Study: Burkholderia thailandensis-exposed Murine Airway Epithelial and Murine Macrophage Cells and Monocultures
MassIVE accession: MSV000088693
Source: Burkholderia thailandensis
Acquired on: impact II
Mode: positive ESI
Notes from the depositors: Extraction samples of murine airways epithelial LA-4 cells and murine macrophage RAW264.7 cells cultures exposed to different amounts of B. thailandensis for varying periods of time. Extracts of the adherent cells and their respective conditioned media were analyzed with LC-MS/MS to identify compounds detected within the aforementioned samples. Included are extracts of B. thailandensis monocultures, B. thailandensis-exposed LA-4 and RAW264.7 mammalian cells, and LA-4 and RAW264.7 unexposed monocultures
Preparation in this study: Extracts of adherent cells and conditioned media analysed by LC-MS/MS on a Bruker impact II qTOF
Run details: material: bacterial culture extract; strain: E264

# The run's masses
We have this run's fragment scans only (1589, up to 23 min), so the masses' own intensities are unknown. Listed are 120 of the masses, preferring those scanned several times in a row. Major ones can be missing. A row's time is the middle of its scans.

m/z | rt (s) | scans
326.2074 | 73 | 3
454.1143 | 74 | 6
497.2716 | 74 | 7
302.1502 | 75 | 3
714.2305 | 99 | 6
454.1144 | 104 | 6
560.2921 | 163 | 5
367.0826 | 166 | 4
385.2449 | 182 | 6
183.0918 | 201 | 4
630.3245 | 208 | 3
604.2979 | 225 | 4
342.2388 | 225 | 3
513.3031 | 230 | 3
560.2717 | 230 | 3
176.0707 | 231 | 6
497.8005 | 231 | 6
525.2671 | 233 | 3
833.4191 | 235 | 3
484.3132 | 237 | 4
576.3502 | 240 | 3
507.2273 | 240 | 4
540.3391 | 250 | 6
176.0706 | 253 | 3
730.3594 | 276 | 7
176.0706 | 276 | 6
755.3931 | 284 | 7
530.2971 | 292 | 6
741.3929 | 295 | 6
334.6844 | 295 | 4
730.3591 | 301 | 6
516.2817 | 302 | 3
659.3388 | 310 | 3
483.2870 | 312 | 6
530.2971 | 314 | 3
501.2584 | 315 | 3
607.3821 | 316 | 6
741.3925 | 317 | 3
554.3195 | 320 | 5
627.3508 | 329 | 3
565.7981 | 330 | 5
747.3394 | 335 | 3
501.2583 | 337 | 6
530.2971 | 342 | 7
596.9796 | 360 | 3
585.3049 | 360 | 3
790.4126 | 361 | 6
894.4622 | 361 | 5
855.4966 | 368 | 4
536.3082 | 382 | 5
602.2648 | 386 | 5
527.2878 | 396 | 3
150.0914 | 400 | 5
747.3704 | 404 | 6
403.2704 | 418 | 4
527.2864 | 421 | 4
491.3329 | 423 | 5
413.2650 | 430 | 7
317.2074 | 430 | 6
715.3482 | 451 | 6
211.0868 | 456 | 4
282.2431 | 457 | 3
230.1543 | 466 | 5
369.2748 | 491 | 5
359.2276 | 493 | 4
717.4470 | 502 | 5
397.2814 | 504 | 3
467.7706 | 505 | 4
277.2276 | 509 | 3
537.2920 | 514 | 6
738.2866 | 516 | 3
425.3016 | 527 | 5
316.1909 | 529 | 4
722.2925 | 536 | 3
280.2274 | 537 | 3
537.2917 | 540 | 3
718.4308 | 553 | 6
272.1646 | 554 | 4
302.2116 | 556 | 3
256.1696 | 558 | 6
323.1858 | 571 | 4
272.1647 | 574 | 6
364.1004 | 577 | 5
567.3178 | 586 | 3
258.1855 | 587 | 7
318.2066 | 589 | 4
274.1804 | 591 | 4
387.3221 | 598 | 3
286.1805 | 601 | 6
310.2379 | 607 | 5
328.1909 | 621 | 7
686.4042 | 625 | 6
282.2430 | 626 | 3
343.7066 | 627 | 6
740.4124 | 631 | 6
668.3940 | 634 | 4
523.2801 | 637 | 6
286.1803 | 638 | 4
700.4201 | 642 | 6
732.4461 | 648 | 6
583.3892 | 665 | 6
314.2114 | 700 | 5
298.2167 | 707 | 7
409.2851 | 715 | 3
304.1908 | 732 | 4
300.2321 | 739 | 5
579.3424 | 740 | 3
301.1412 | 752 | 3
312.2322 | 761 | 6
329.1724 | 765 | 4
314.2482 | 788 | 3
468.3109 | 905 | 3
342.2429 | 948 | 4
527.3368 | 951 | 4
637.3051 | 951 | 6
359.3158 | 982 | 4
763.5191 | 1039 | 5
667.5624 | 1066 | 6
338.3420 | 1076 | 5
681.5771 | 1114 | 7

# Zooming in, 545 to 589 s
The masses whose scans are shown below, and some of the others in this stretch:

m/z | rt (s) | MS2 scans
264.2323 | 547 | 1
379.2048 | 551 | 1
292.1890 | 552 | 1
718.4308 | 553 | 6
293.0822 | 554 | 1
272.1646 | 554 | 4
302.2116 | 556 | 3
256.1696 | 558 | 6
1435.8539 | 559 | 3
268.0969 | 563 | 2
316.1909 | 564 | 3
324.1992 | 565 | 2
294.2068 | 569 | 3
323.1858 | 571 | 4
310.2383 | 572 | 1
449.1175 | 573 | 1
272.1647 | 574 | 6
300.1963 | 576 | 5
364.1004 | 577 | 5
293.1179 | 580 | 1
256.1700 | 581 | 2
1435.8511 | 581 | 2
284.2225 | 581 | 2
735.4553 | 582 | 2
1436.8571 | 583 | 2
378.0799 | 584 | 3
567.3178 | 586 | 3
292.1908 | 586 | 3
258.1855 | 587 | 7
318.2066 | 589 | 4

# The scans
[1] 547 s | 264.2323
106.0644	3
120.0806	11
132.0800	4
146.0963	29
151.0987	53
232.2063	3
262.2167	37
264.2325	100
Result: Likely formula C17H29NO ([M+H]+, ion C17H30NO+).

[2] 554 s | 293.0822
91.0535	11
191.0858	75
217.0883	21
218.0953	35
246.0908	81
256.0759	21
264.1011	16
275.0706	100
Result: Tentatively Polyporic acid, O=C1C(O)=C(c2ccccc2)C(=O)C(O)=C1c1ccccc1 or a related isomer (C18H12O4, [M+H]+). This scan alone may not settle the call. Estimated probability 0.51.
Chance of each structure for C18H12O4 [M+H]+: Polyporic acid, O=C1C(O)=C(c2ccccc2)C(=O)C(O)=C1c1ccccc1 0.30; O=C1OC(O)c2cccc3ccc(-c4ccc(O)cc4)c1c23 0.05; 2,3-dihydroxy-2,3-dihydrochrysene-1,4-dione, O=C1c2ccc3c(ccc4ccccc43)c2C(=O)C(O)C1O 0.03; Przewaquinone B, Cc1cccc2c3c(ccc12)-c1occ(CO)c1C(=O)C3=O 0.03; other 0.59
Peak formulas, by exact mass: m/z 91.0535 C7H7+; m/z 191.0858 C15H11+; m/z 275.0706 C18H11O3+ (loss of H2O)

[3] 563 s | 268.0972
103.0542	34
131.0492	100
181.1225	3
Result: Ion formula C16H14NO3+; adduct and structure open. Estimated probability 0.97.
Peak formulas, by exact mass: m/z 103.0542 C8H7+; m/z 131.0492 C9H7O+

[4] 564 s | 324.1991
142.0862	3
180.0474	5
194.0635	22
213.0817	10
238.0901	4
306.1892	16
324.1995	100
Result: C18H30NO2S+ fits the precursor's mass; [M+H]+ of C18H29NO2S. Structure not assigned.
Peak formulas, by exact mass: m/z 142.0862 C7H12NO2+; m/z 180.0474 C9H10NOS+; m/z 194.0635 C10H12NOS+; m/z 213.0817 C10H15NO2S+•; m/z 238.0901 C12H16NO2S+ (loss of C6H14); m/z 306.1892 C18H28NOS+ (loss of H2O); m/z 324.1995 precursor

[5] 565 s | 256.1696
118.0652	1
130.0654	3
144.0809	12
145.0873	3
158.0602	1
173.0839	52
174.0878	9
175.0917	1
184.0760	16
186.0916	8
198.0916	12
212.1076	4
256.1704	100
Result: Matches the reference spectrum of 2-(2-Heptenyl)-3-methyl-4-quinolinol. Formula C17H21NO, ion [M+H]+, structure CCCCC=CCc1[nH]c2ccccc2c(=O)c1C. Compound class: Organoheterocyclic compounds > Quinolines and derivatives.
Peak formulas, by exact mass: m/z 118.0652 C8H8N+; m/z 130.0654 C9H8N+; m/z 144.0809 C10H10N+; m/z 158.0602 C10H8NO+ (loss of C7H14); m/z 173.0839 C11H11NO+•; m/z 184.0760 C12H10NO+ (loss of C5H12); m/z 186.0916 C12H12NO+ (loss of C5H10); m/z 198.0916 C13H12NO+ (loss of C4H10); m/z 212.1076 C14H14NO+ (loss of C3H8); m/z 256.1704 precursor

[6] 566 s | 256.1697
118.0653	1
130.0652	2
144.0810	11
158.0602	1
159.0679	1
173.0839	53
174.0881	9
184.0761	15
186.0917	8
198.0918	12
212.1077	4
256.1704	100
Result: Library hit: 2-(2-Heptenyl)-3-methyl-4-quinolinol; C17H21NO; [M+H]+; CCCCC=CCc1[nH]c2ccccc2c(=O)c1C. No standard was run, so an isomer is possible. Belongs to Quinolines and derivatives.
Peak formulas, by exact mass: m/z 118.0653 C8H8N+; m/z 130.0652 C9H8N+; m/z 144.0810 C10H10N+; m/z 158.0602 C10H8NO+ (loss of C7H14); m/z 173.0839 C11H11NO+•; m/z 184.0761 C12H10NO+ (loss of C5H12); m/z 186.0917 C12H12NO+ (loss of C5H10); m/z 198.0918 C13H12NO+ (loss of C4H10); m/z 212.1077 C14H14NO+ (loss of C3H8); m/z 256.1704 precursor

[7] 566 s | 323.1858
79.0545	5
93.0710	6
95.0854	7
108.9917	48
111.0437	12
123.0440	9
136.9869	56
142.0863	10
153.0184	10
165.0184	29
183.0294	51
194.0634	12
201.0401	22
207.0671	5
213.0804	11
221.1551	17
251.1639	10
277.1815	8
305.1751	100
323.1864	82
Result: Likely formula C18H26O5 ([M+H]+, ion C18H27O5+). Estimated probability 0.95.
Chance of each structure for C18H26O5 [M+H]+: CCCCCCCC=C(C)C(=O)c1cc(C(=O)CCO)oc1O (in silico) 0.11; other 0.89
Peak formulas, by exact mass: m/z 79.0545 C6H7+; m/z 95.0854 C7H11+; m/z 111.0437 C6H7O2+; m/z 123.0440 C7H7O2+; m/z 153.0184 C7H5O4+; m/z 165.0184 C8H5O4+; m/z 183.0294 C8H7O5+; m/z 251.1639 C15H23O3+ (loss of C3H4O2); m/z 305.1751 C18H25O4+ (loss of H2O); m/z 323.1864 precursor

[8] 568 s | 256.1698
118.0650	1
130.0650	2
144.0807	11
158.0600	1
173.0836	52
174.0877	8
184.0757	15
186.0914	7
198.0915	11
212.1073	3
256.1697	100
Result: [M+H]+ of 2-(2-Heptenyl)-3-methyl-4-quinolinol (C17H21NO); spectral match. CCCCC=CCc1[nH]c2ccccc2c(=O)c1C Regioisomers cannot be ruled out by MS2.
Peak formulas, by exact mass: m/z 118.0650 C8H8N+; m/z 130.0650 C9H8N+; m/z 144.0807 C10H10N+; m/z 158.0600 C10H8NO+ (loss of C7H14); m/z 173.0836 C11H11NO+•; m/z 184.0757 C12H10NO+ (loss of C5H12); m/z 186.0914 C12H12NO+ (loss of C5H10); m/z 198.0915 C13H12NO+ (loss of C4H10); m/z 212.1073 C14H14NO+ (loss of C3H8); m/z 256.1697 precursor

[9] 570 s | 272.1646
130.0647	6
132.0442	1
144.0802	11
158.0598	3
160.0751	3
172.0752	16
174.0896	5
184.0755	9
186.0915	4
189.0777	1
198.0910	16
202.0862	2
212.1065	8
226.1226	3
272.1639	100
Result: Level 4: C17H22NO2+.
Peak formulas, by exact mass: m/z 130.0647 C9H8N+; m/z 132.0442 C8H6NO+; m/z 144.0802 C10H10N+; m/z 158.0598 C10H8NO+; m/z 160.0751 C10H10NO+; m/z 172.0752 C11H10NO+; m/z 184.0755 C12H10NO+ (loss of C5H12O); m/z 186.0915 C12H12NO+ (loss of C5H10O); m/z 198.0910 C13H12NO+ (loss of C4H10O); m/z 202.0862 C12H12NO2+ (loss of C5H10); m/z 212.1065 C14H14NO+ (loss of C3H8O); m/z 226.1226 C15H16NO+ (loss of C2H6O); m/z 272.1639 precursor

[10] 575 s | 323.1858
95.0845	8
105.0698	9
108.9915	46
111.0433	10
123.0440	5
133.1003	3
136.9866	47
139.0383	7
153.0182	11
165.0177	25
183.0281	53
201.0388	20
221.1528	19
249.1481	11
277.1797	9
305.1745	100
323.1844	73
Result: Likely formula C18H26O5 ([M+H]+, ion C18H27O5+). Estimated probability 0.96.
Chance of each structure for C18H26O5 [M+H]+: CCCCCCCC=C(C)C(=O)c1cc(C(=O)CCO)oc1O (in silico) 0.11; other 0.89
Peak formulas, by exact mass: m/z 105.0698 C8H9+; m/z 111.0433 C6H7O2+; m/z 123.0440 C7H7O2+; m/z 139.0383 C7H7O3+; m/z 153.0182 C7H5O4+; m/z 165.0177 C8H5O4+; m/z 183.0281 C8H7O5+; m/z 221.1528 C14H21O2+; m/z 249.1481 C15H21O3+ (loss of C3H6O2); m/z 277.1797 C17H25O3+ (loss of CH2O2); m/z 305.1745 C18H25O4+ (loss of H2O); m/z 323.1844 precursor

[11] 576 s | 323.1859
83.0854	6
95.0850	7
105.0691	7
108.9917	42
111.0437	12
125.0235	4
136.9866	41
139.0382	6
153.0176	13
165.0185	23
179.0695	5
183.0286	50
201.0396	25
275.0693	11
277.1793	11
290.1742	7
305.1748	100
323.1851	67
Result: Likely formula C18H26O5 ([M+H]+, ion C18H27O5+). Estimated probability 0.94.
Chance of each structure for C18H26O5 [M+H]+: CCCCCCCC=C(C)C(=O)c1cc(C(=O)CCO)oc1O (in silico) 0.11; other 0.89
Peak formulas, by exact mass: m/z 83.0854 C6H11+; m/z 95.0850 C7H11+; m/z 105.0691 C8H9+; m/z 111.0437 C6H7O2+; m/z 125.0235 C6H5O3+; m/z 139.0382 C7H7O3+; m/z 153.0176 C7H5O4+; m/z 165.0185 C8H5O4+; m/z 179.0695 C10H11O3+; m/z 183.0286 C8H7O5+; m/z 277.1793 C17H25O3+ (loss of CH2O2); m/z 305.1748 C18H25O4+ (loss of H2O); m/z 323.1851 precursor

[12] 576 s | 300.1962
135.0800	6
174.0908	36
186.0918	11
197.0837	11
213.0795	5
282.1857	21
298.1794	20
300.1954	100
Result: Likely formula C19H25NO2 ([M+H]+, ion C19H26NO2+). Estimated probability 0.88.
Peak formulas, by exact mass: m/z 135.0800 C9H11O+; m/z 174.0908 C11H12NO+; m/z 186.0918 C12H12NO+; m/z 197.0837 C13H11NO+•; m/z 282.1857 C19H24NO+ (loss of H2O); m/z 300.1954 precursor

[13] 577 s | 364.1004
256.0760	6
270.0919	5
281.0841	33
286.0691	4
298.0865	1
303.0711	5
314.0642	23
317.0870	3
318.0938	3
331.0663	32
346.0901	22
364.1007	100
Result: Likely formula C21H17NO3S ([M+H]+, ion C21H18NO3S+). Estimated probability 0.76.
Peak formulas, by exact mass: m/z 256.0760 C18H10NO+; m/z 270.0919 C19H12NO+ (loss of C2H6O2S); m/z 281.0841 C20H11NO+•; m/z 286.0691 C19H12NS+ (loss of C2H6O3); m/z 303.0711 C19H13NOS+•; m/z 314.0642 C20H12NOS+; m/z 318.0938 C20H16NOS+ (loss of CH2O2); m/z 331.0663 C20H13NO2S+•; m/z 346.0901 C21H16NO2S+ (loss of H2O); m/z 364.1007 precursor

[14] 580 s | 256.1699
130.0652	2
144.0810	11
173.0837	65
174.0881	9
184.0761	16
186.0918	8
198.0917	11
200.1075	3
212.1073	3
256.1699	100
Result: 2-(2-Heptenyl)-3-methyl-4-quinolinol, C17H21NO, [M+H]+, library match (level 2). SMILES CCCCC=CCc1[nH]c2ccccc2c(=O)c1C. Class: Quinolines and derivatives.
Peak formulas, by exact mass: m/z 130.0652 C9H8N+; m/z 144.0810 C10H10N+; m/z 173.0837 C11H11NO+•; m/z 184.0761 C12H10NO+ (loss of C5H12); m/z 186.0918 C12H12NO+ (loss of C5H10); m/z 198.0917 C13H12NO+ (loss of C4H10); m/z 200.1075 C13H14NO+ (loss of C4H8); m/z 212.1073 C14H14NO+ (loss of C3H8); m/z 256.1699 precursor

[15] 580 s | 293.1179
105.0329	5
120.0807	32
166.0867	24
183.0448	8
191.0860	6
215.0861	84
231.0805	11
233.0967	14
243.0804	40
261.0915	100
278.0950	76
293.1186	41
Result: Losses from the precursor: CH4O to 261.0915, C2H4O2 to 233.0967. Fragments with one fitting formula: 120.0807 C8H10N+.

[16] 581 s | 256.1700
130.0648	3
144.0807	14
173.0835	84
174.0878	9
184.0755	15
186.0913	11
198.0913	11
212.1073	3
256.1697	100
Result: 2-(2-Heptenyl)-3-methyl-4-quinolinol, C17H21NO, [M+H]+, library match (level 2). SMILES CCCCC=CCc1[nH]c2ccccc2c(=O)c1C.
Peak formulas, by exact mass: m/z 130.0648 C9H8N+; m/z 144.0807 C10H10N+; m/z 173.0835 C11H11NO+•; m/z 184.0755 C12H10NO+ (loss of C5H12); m/z 186.0913 C12H12NO+ (loss of C5H10); m/z 198.0913 C13H12NO+ (loss of C4H10); m/z 212.1073 C14H14NO+ (loss of C3H8); m/z 256.1697 precursor

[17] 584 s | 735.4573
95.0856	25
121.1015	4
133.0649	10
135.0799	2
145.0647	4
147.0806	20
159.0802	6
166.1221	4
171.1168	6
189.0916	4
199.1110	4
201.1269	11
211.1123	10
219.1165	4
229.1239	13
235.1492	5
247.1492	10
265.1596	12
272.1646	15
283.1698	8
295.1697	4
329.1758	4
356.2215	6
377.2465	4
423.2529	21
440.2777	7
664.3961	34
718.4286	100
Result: Losses from the precursor: NH3 to 718.4286. Fragments with one fitting formula: 171.1168 C13H15+, 95.0856 C7H11+.

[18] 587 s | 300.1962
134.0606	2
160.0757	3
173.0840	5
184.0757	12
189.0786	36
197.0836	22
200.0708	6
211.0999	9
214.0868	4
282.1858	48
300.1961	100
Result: Ion formula C19H26NO2+; adduct and structure open. Estimated probability 1.00. Class: Quinolines and derivatives.
Peak formulas, by exact mass: m/z 134.0606 C8H8NO+; m/z 160.0757 C10H10NO+; m/z 173.0840 C11H11NO+•; m/z 184.0757 C12H10NO+; m/z 189.0786 C11H11NO2+•; m/z 197.0836 C13H11NO+•; m/z 200.0708 C12H10NO2+; m/z 211.0999 C14H13NO+•; m/z 214.0868 C13H12NO2+ (loss of C6H14); m/z 282.1858 C19H24NO+ (loss of H2O); m/z 300.1961 precursor

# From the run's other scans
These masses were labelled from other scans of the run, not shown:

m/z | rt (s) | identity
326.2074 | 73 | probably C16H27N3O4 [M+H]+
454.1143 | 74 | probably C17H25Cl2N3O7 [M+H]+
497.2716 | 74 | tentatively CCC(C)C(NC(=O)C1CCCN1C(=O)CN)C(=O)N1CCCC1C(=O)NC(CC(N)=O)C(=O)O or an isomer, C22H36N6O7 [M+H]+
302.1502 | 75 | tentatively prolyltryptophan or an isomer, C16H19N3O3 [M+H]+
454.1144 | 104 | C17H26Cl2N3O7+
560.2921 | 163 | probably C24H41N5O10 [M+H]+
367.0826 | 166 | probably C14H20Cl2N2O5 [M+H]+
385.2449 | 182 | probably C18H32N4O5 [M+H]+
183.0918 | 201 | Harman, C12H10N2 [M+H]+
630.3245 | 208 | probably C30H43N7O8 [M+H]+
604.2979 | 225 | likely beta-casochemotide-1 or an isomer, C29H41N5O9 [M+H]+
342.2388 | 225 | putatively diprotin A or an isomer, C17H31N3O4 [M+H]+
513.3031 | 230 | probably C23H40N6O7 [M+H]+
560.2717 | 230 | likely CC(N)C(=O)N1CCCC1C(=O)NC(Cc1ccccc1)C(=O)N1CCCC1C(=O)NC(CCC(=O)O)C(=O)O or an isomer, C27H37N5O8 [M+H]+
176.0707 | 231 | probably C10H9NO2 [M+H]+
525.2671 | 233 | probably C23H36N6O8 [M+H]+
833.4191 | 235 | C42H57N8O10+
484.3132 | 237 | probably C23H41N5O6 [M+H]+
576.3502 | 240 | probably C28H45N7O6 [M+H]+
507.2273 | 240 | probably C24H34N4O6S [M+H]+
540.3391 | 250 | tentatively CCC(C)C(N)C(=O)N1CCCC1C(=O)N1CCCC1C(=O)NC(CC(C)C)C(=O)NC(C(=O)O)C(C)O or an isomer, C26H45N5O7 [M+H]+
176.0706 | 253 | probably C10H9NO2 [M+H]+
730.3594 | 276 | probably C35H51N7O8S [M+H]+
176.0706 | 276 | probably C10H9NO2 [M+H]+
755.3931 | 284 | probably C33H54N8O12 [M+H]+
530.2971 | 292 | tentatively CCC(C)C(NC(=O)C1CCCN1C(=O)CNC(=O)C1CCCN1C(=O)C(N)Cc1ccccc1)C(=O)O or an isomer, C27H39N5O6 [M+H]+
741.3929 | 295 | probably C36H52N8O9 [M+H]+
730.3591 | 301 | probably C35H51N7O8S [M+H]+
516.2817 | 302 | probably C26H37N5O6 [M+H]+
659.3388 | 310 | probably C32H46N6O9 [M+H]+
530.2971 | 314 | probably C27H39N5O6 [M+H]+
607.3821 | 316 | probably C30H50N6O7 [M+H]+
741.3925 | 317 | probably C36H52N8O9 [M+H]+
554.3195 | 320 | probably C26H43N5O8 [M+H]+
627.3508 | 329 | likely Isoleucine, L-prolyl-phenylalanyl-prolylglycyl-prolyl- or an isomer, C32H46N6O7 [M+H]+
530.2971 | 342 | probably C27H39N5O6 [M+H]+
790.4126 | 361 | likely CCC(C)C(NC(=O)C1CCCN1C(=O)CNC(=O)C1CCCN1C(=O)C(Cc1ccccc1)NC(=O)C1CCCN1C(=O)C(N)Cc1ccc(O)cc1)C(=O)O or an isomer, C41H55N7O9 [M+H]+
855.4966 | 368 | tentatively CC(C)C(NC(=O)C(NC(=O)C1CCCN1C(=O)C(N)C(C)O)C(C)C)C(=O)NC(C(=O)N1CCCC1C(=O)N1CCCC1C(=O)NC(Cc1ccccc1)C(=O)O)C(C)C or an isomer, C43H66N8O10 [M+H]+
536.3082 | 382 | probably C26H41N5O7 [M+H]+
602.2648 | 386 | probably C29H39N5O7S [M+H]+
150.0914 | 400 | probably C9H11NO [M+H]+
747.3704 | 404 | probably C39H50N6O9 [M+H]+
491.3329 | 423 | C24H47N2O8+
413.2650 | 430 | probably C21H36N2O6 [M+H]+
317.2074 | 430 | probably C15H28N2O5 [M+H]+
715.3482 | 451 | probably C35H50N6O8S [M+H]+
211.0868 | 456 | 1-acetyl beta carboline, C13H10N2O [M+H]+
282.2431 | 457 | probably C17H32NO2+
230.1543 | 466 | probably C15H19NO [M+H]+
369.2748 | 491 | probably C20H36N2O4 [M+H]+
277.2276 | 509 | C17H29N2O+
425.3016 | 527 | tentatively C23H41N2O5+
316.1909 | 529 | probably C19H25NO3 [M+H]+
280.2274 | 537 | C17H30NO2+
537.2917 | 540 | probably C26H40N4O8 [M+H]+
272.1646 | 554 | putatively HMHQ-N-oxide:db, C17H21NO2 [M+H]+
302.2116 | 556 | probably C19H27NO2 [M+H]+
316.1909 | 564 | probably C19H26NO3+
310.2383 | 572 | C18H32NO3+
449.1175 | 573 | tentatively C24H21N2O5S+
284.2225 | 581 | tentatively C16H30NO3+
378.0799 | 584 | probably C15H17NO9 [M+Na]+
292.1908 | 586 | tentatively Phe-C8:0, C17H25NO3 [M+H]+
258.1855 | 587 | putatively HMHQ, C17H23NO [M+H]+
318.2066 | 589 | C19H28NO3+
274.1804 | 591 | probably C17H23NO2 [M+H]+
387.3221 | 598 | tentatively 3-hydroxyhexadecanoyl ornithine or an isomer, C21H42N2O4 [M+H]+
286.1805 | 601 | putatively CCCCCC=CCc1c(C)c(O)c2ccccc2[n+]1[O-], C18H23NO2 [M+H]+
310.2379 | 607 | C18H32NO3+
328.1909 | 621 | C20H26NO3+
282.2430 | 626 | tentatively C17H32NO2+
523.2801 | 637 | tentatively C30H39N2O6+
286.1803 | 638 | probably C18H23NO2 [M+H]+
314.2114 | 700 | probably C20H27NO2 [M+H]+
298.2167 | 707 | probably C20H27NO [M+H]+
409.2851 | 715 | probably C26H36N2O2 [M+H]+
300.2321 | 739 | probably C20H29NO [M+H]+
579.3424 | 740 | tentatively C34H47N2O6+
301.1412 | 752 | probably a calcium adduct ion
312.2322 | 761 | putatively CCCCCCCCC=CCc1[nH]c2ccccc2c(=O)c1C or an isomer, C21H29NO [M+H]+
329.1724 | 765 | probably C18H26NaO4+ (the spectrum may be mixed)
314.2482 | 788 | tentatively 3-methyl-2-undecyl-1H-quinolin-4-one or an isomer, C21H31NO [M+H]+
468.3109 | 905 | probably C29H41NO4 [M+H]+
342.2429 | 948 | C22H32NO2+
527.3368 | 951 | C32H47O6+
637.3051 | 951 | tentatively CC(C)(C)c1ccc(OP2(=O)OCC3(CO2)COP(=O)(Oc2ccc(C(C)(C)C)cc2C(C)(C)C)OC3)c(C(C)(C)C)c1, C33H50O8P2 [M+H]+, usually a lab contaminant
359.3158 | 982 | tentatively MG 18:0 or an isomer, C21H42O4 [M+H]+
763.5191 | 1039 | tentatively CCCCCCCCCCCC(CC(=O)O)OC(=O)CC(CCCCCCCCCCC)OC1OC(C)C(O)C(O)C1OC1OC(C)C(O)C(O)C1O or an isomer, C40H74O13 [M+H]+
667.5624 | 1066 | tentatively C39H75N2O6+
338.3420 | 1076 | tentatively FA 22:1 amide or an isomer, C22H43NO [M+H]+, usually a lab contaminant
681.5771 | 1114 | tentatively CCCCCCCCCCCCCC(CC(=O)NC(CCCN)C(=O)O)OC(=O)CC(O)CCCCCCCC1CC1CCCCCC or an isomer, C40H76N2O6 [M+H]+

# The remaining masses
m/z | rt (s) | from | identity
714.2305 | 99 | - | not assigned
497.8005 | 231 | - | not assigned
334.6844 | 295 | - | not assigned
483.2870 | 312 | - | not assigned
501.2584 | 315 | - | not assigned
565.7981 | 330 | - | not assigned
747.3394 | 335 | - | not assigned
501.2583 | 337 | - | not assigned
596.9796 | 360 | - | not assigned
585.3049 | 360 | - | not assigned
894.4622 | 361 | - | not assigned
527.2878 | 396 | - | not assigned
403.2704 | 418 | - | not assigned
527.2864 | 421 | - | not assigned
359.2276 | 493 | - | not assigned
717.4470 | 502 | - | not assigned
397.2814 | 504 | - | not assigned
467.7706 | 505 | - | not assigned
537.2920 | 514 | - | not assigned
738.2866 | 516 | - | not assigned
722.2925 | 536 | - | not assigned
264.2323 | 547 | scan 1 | probably C17H29NO [M+H]+
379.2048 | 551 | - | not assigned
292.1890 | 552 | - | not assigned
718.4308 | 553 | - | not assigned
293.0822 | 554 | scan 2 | tentatively Polyporic acid or an isomer, C18H12O4 [M+H]+
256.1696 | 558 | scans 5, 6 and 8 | putatively 2-(2-Heptenyl)-3-methyl-4-quinolinol, C17H21NO [M+H]+
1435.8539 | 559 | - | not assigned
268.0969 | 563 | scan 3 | C16H14NO3+
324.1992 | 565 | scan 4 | probably C18H29NO2S [M+H]+
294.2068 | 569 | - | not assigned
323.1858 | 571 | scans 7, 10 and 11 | probably C18H26O5 [M+H]+
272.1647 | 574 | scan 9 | C17H22NO2+
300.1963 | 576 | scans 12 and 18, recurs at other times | probably C19H25NO2 [M+H]+ (perhaps background, or a peak's tail)
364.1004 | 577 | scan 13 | probably C21H17NO3S [M+H]+
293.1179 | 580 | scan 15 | not assigned
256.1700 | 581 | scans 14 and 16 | putatively 2-(2-Heptenyl)-3-methyl-4-quinolinol, C17H21NO [M+H]+
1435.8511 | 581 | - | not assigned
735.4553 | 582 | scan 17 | not assigned
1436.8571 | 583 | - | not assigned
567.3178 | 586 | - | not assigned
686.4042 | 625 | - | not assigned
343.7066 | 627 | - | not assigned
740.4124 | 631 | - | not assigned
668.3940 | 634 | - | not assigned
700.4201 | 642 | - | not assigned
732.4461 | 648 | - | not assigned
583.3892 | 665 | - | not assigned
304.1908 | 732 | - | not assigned